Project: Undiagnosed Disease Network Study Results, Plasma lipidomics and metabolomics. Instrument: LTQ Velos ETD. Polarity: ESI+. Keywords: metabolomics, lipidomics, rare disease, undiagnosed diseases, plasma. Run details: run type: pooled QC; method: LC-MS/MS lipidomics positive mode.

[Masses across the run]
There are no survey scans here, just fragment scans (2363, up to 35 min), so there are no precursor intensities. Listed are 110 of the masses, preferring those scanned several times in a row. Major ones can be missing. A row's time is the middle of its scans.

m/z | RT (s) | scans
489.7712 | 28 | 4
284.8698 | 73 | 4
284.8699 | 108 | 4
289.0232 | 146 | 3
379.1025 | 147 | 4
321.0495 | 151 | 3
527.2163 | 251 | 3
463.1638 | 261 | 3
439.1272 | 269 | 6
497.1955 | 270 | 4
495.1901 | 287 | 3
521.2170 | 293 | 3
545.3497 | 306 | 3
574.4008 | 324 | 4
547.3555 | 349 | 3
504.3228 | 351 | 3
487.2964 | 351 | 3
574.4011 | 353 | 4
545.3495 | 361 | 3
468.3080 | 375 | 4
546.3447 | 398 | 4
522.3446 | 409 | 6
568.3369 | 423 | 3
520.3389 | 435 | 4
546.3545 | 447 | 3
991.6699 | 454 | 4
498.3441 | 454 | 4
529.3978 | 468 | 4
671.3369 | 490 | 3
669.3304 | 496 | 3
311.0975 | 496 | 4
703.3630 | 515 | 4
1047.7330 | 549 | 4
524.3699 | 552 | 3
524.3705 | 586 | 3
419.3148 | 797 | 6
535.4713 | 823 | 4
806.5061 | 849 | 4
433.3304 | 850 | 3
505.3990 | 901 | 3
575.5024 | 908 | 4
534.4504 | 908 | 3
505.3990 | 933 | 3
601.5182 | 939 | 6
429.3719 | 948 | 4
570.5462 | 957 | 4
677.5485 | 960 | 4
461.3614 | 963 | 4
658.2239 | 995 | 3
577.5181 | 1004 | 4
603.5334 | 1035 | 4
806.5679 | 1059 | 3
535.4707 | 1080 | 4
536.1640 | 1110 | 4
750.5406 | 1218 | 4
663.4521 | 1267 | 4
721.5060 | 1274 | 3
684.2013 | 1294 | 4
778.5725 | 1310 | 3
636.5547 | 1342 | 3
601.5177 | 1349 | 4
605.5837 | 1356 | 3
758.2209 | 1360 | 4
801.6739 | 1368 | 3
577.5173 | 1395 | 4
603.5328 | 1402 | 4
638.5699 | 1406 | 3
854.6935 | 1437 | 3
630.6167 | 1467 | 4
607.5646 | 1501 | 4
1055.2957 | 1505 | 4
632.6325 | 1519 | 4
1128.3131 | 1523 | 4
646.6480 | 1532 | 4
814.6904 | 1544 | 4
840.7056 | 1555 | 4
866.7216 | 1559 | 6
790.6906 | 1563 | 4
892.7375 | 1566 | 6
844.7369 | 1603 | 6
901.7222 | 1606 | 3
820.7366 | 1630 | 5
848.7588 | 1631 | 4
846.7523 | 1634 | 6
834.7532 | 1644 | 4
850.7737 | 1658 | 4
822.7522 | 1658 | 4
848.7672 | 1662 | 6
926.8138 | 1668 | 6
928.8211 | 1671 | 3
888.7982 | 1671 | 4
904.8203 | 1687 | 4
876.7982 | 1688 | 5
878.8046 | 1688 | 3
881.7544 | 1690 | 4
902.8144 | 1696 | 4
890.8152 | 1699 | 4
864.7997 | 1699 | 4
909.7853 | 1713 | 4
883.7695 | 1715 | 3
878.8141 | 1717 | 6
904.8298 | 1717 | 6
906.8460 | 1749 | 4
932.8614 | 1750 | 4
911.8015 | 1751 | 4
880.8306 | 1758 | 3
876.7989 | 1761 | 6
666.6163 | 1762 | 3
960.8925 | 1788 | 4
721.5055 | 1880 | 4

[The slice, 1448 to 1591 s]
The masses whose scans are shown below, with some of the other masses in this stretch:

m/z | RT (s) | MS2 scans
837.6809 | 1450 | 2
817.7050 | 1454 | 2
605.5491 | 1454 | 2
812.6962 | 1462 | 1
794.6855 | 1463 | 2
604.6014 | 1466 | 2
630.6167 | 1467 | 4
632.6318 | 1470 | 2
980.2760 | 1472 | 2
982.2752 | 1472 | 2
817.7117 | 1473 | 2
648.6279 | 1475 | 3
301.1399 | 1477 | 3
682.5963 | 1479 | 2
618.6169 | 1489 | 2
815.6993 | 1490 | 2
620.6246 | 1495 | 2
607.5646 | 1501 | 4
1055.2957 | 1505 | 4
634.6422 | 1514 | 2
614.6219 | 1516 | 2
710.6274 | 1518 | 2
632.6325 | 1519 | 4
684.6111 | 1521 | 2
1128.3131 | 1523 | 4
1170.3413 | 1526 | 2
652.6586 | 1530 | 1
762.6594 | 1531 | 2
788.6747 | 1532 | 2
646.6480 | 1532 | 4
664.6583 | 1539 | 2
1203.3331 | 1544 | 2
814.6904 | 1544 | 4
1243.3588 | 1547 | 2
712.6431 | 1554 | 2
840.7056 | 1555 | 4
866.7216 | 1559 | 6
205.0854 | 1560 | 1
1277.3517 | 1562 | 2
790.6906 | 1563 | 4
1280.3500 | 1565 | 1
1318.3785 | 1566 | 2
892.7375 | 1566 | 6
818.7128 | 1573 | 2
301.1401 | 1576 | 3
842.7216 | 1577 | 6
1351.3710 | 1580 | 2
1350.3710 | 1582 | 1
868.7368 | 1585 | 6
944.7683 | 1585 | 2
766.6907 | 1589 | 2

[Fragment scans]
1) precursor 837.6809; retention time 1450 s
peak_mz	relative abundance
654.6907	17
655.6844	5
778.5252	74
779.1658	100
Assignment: Composition C47H95N2NaO6P+; not identified further. A better scan would help confirm this. Much of the strong signal is not assigned to this ion.

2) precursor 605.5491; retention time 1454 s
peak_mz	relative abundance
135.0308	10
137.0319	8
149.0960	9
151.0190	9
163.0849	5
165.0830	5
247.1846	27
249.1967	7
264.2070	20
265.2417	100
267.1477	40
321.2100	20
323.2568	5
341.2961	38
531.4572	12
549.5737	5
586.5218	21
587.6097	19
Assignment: Tentative composition C39H73O4+. A better scan would help confirm this. Much of the strong signal is not assigned to this ion.

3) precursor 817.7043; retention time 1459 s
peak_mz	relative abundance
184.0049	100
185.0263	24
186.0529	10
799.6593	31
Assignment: Tentative composition C47H96N2O6P+. The selected precursor is its M+2 isotope peak.

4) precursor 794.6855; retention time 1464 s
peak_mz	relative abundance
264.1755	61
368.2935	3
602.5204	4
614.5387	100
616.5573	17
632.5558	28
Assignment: Composition C48H92NO7+; not identified further. A better scan would help confirm this.

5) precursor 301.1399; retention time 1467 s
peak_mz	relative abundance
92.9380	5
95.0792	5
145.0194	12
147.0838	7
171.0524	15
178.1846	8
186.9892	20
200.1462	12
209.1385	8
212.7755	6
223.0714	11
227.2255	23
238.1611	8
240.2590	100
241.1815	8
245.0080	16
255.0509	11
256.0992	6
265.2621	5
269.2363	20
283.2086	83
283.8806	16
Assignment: Composition C16H22NaO4+; not identified further. This ion alone may not settle the call.

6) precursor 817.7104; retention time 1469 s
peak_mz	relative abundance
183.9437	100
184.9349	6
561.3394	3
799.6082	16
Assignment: Tentative composition C47H98N2O6P+. A better scan would help confirm this. Much of the strong signal is not assigned to this ion.

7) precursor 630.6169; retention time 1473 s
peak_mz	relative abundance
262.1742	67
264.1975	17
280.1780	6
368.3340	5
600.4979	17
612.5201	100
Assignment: Tentative composition C42H80NO2+. A better scan would help confirm this. Much of the strong signal is not assigned to this ion.

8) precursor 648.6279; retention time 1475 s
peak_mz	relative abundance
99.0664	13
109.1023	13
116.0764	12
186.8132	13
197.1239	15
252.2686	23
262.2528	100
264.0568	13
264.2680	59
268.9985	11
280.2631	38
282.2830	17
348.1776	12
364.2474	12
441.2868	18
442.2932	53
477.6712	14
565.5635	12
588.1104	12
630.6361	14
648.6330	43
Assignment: Ion C42H82NO3+, likely [M+H]+ of C42H81NO3; structure open.

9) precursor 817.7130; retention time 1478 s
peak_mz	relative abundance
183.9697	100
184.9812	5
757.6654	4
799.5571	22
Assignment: Tentative composition C47H98N2O6P+. A better scan would help confirm this. Much of the strong signal is not assigned to this ion.

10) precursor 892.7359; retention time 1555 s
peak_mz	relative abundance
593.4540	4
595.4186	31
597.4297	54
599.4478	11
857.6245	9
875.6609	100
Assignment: Tentative composition C57H98NO6+. A better scan would help confirm this. Much of the strong signal is not assigned to this ion.

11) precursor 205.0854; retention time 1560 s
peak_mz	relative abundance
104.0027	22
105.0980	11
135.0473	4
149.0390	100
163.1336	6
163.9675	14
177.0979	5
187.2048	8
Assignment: Tentative composition C12H13O3+.

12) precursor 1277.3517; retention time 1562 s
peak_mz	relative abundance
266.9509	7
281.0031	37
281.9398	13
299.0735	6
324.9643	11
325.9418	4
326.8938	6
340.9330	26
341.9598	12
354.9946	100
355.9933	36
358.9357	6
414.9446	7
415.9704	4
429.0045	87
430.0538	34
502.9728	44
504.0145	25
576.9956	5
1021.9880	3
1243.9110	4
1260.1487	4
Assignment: Likely siloxane background ion. A better scan would help confirm this. Confidence 0.93.

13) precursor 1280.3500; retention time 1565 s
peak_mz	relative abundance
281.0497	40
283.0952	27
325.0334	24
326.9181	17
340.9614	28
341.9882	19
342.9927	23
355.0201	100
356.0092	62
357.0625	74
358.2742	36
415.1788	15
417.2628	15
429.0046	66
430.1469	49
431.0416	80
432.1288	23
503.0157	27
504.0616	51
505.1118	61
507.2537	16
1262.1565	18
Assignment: Likely siloxane background ion. A better scan would help confirm this. Confidence 0.93.

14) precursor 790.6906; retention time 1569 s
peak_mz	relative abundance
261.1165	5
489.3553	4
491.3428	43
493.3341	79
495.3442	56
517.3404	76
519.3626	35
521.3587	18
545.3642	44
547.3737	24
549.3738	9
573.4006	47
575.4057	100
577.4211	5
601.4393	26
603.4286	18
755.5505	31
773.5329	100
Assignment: Tentative composition C49H92NO6+. A better scan would help confirm this. Much of the strong signal is not assigned to this ion.

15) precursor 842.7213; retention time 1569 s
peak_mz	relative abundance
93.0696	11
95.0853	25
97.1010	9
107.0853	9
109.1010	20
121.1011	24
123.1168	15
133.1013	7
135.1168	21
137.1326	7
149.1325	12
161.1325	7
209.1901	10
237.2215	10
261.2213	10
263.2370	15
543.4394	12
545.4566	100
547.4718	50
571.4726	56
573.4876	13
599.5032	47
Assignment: triacylglycerol; TG 50:5; C53H92O6; [M+NH4]+.
Peak assignments:
93.0696 C7H9+
95.0853 C7H11+
97.1010 C7H13+
107.0853 C8H11+
109.1010 C8H13+
121.1011 C9H13+
123.1168 C9H15+
133.1013 C10H13+
135.1168 C10H15+
137.1326 C10H17+
149.1325 C11H17+
161.1325 C12H17+
209.1901 C14H25O+
237.2215 C16H29O+
261.2213 C18H29O+
263.2370 C18H31O+
543.4394 C35H59O4+
545.4566 C35H61O4+
547.4718 C35H63O4+
571.4726 C37H63O4+
573.4876 C37H65O4+
599.5032 C39H67O4+

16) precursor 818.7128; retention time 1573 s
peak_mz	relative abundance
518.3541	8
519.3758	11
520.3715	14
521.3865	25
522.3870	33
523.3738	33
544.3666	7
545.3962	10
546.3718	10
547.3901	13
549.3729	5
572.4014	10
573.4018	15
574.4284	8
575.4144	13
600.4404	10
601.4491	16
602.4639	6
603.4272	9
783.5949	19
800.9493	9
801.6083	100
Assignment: Tentative composition C51H94NO6+. The selected precursor is its M+2 isotope peak.

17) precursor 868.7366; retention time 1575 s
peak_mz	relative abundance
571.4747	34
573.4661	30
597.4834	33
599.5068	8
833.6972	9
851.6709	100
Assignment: triacylglycerol; TG 52:6; C55H94O6; [M+NH4]+. Only the total of carbons and double bonds is known.

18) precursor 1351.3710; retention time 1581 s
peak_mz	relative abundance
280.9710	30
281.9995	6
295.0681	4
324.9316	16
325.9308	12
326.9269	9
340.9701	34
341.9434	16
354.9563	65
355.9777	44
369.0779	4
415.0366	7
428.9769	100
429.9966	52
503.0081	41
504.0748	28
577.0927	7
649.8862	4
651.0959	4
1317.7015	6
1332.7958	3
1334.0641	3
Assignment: Likely siloxane background ion. A better scan would help confirm this. Confidence 0.93.

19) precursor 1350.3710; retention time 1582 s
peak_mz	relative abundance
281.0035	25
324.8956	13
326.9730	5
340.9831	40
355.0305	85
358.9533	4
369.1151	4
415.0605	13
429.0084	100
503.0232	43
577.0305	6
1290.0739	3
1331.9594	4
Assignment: Likely siloxane background ion. A better scan would help confirm this. Confidence 0.93.

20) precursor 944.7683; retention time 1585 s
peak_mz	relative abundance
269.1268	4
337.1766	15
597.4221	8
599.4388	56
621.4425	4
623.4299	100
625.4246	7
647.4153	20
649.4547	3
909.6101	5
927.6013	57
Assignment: Tentative composition C61H102NO6+. A better scan would help confirm this.

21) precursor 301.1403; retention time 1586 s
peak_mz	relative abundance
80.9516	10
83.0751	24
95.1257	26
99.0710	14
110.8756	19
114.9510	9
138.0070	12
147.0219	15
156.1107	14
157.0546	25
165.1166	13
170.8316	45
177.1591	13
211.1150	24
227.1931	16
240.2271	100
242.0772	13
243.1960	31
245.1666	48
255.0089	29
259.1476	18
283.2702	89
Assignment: Tentative composition C16H22NaO4+. A better scan would help confirm this.

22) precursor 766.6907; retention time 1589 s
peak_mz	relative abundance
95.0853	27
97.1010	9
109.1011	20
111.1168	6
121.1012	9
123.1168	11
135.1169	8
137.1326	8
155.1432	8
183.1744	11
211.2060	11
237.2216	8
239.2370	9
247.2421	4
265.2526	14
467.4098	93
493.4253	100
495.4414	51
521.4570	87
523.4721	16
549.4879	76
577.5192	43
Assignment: Level 3: TG 44:1 | C47H88O6 | [M+NH4]+.
Peak assignments:
95.0853 C7H11+
97.1010 C7H13+
109.1011 C8H13+
111.1168 C8H15+
121.1012 C9H13+
123.1168 C9H15+
135.1169 C10H15+
137.1326 C10H17+
155.1432 C10H19O+
183.1744 C12H23O+
211.2060 C14H27O+
237.2216 C16H29O+
239.2370 C16H31O+
247.2421 C18H31+
265.2526 C18H33O+
467.4098 C29H55O4+
493.4253 C31H57O4+
495.4414 C31H59O4+
521.4570 C33H61O4+
523.4721 C33H63O4+
549.4879 C35H65O4+
577.5192 C37H69O4+ loss of C10H23NO2

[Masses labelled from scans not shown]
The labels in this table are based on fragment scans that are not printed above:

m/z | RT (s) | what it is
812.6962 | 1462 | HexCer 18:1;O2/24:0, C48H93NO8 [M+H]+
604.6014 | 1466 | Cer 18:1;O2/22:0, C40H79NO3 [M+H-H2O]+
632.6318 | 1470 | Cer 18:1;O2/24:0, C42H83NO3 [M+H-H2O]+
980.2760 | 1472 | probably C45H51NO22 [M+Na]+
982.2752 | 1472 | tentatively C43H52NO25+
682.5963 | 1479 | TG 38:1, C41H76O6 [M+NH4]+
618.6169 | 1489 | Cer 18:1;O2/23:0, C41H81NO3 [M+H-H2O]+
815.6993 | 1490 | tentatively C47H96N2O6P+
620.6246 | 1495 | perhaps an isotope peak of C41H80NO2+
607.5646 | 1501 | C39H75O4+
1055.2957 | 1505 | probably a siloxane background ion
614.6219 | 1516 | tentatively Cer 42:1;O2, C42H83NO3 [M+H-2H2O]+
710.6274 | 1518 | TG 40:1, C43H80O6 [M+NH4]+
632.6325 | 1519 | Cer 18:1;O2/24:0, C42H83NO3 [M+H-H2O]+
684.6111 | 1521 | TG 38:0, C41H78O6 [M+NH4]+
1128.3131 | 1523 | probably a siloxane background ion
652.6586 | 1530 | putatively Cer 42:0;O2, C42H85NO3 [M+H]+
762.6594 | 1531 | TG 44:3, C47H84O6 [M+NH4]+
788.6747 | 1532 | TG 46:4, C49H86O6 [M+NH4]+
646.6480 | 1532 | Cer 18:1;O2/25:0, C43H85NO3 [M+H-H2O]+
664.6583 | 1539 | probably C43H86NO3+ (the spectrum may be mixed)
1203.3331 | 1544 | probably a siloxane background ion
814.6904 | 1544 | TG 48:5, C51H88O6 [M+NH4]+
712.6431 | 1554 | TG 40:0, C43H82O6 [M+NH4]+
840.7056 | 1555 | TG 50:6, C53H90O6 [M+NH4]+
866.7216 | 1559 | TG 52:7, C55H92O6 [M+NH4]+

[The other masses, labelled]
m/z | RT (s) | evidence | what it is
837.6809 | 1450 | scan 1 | probably C47H95N2NaO6P+ (the spectrum may be mixed)
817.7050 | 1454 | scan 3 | perhaps an isotope peak of C47H96N2O6P+
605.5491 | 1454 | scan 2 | tentatively C39H73O4+ (the spectrum may be mixed)
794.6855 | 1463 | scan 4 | probably C48H92NO7+
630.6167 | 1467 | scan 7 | tentatively C42H80NO2+ (the spectrum may be mixed)
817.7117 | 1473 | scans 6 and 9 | tentatively C47H98N2O6P+ (the spectrum may be mixed)
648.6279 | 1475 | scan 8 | probably C42H81NO3 [M+H]+
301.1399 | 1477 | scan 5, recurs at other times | probably C16H22NaO4+ (perhaps background, or a peak's tail)
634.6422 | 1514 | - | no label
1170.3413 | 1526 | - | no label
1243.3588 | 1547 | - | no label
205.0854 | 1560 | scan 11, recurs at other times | tentatively C12H13O3+ (perhaps background, or a peak's tail)
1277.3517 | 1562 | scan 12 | probably a siloxane background ion
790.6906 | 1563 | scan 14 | tentatively C49H92NO6+ (the spectrum may be mixed)
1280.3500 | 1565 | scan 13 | probably a siloxane background ion
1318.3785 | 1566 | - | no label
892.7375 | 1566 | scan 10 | tentatively C57H98NO6+ (the spectrum may be mixed)
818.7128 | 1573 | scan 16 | perhaps an isotope peak of C51H94NO6+
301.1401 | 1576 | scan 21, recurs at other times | tentatively C16H22NaO4+ (perhaps background, or a peak's tail)
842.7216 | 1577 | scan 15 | TG 50:5, C53H92O6 [M+NH4]+
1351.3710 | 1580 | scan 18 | probably a siloxane background ion
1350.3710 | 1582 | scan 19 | probably a siloxane background ion
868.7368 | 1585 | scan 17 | TG 52:6, C55H94O6 [M+NH4]+
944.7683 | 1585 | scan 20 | tentatively C61H102NO6+
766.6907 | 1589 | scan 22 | TG 44:1, C47H88O6 [M+NH4]+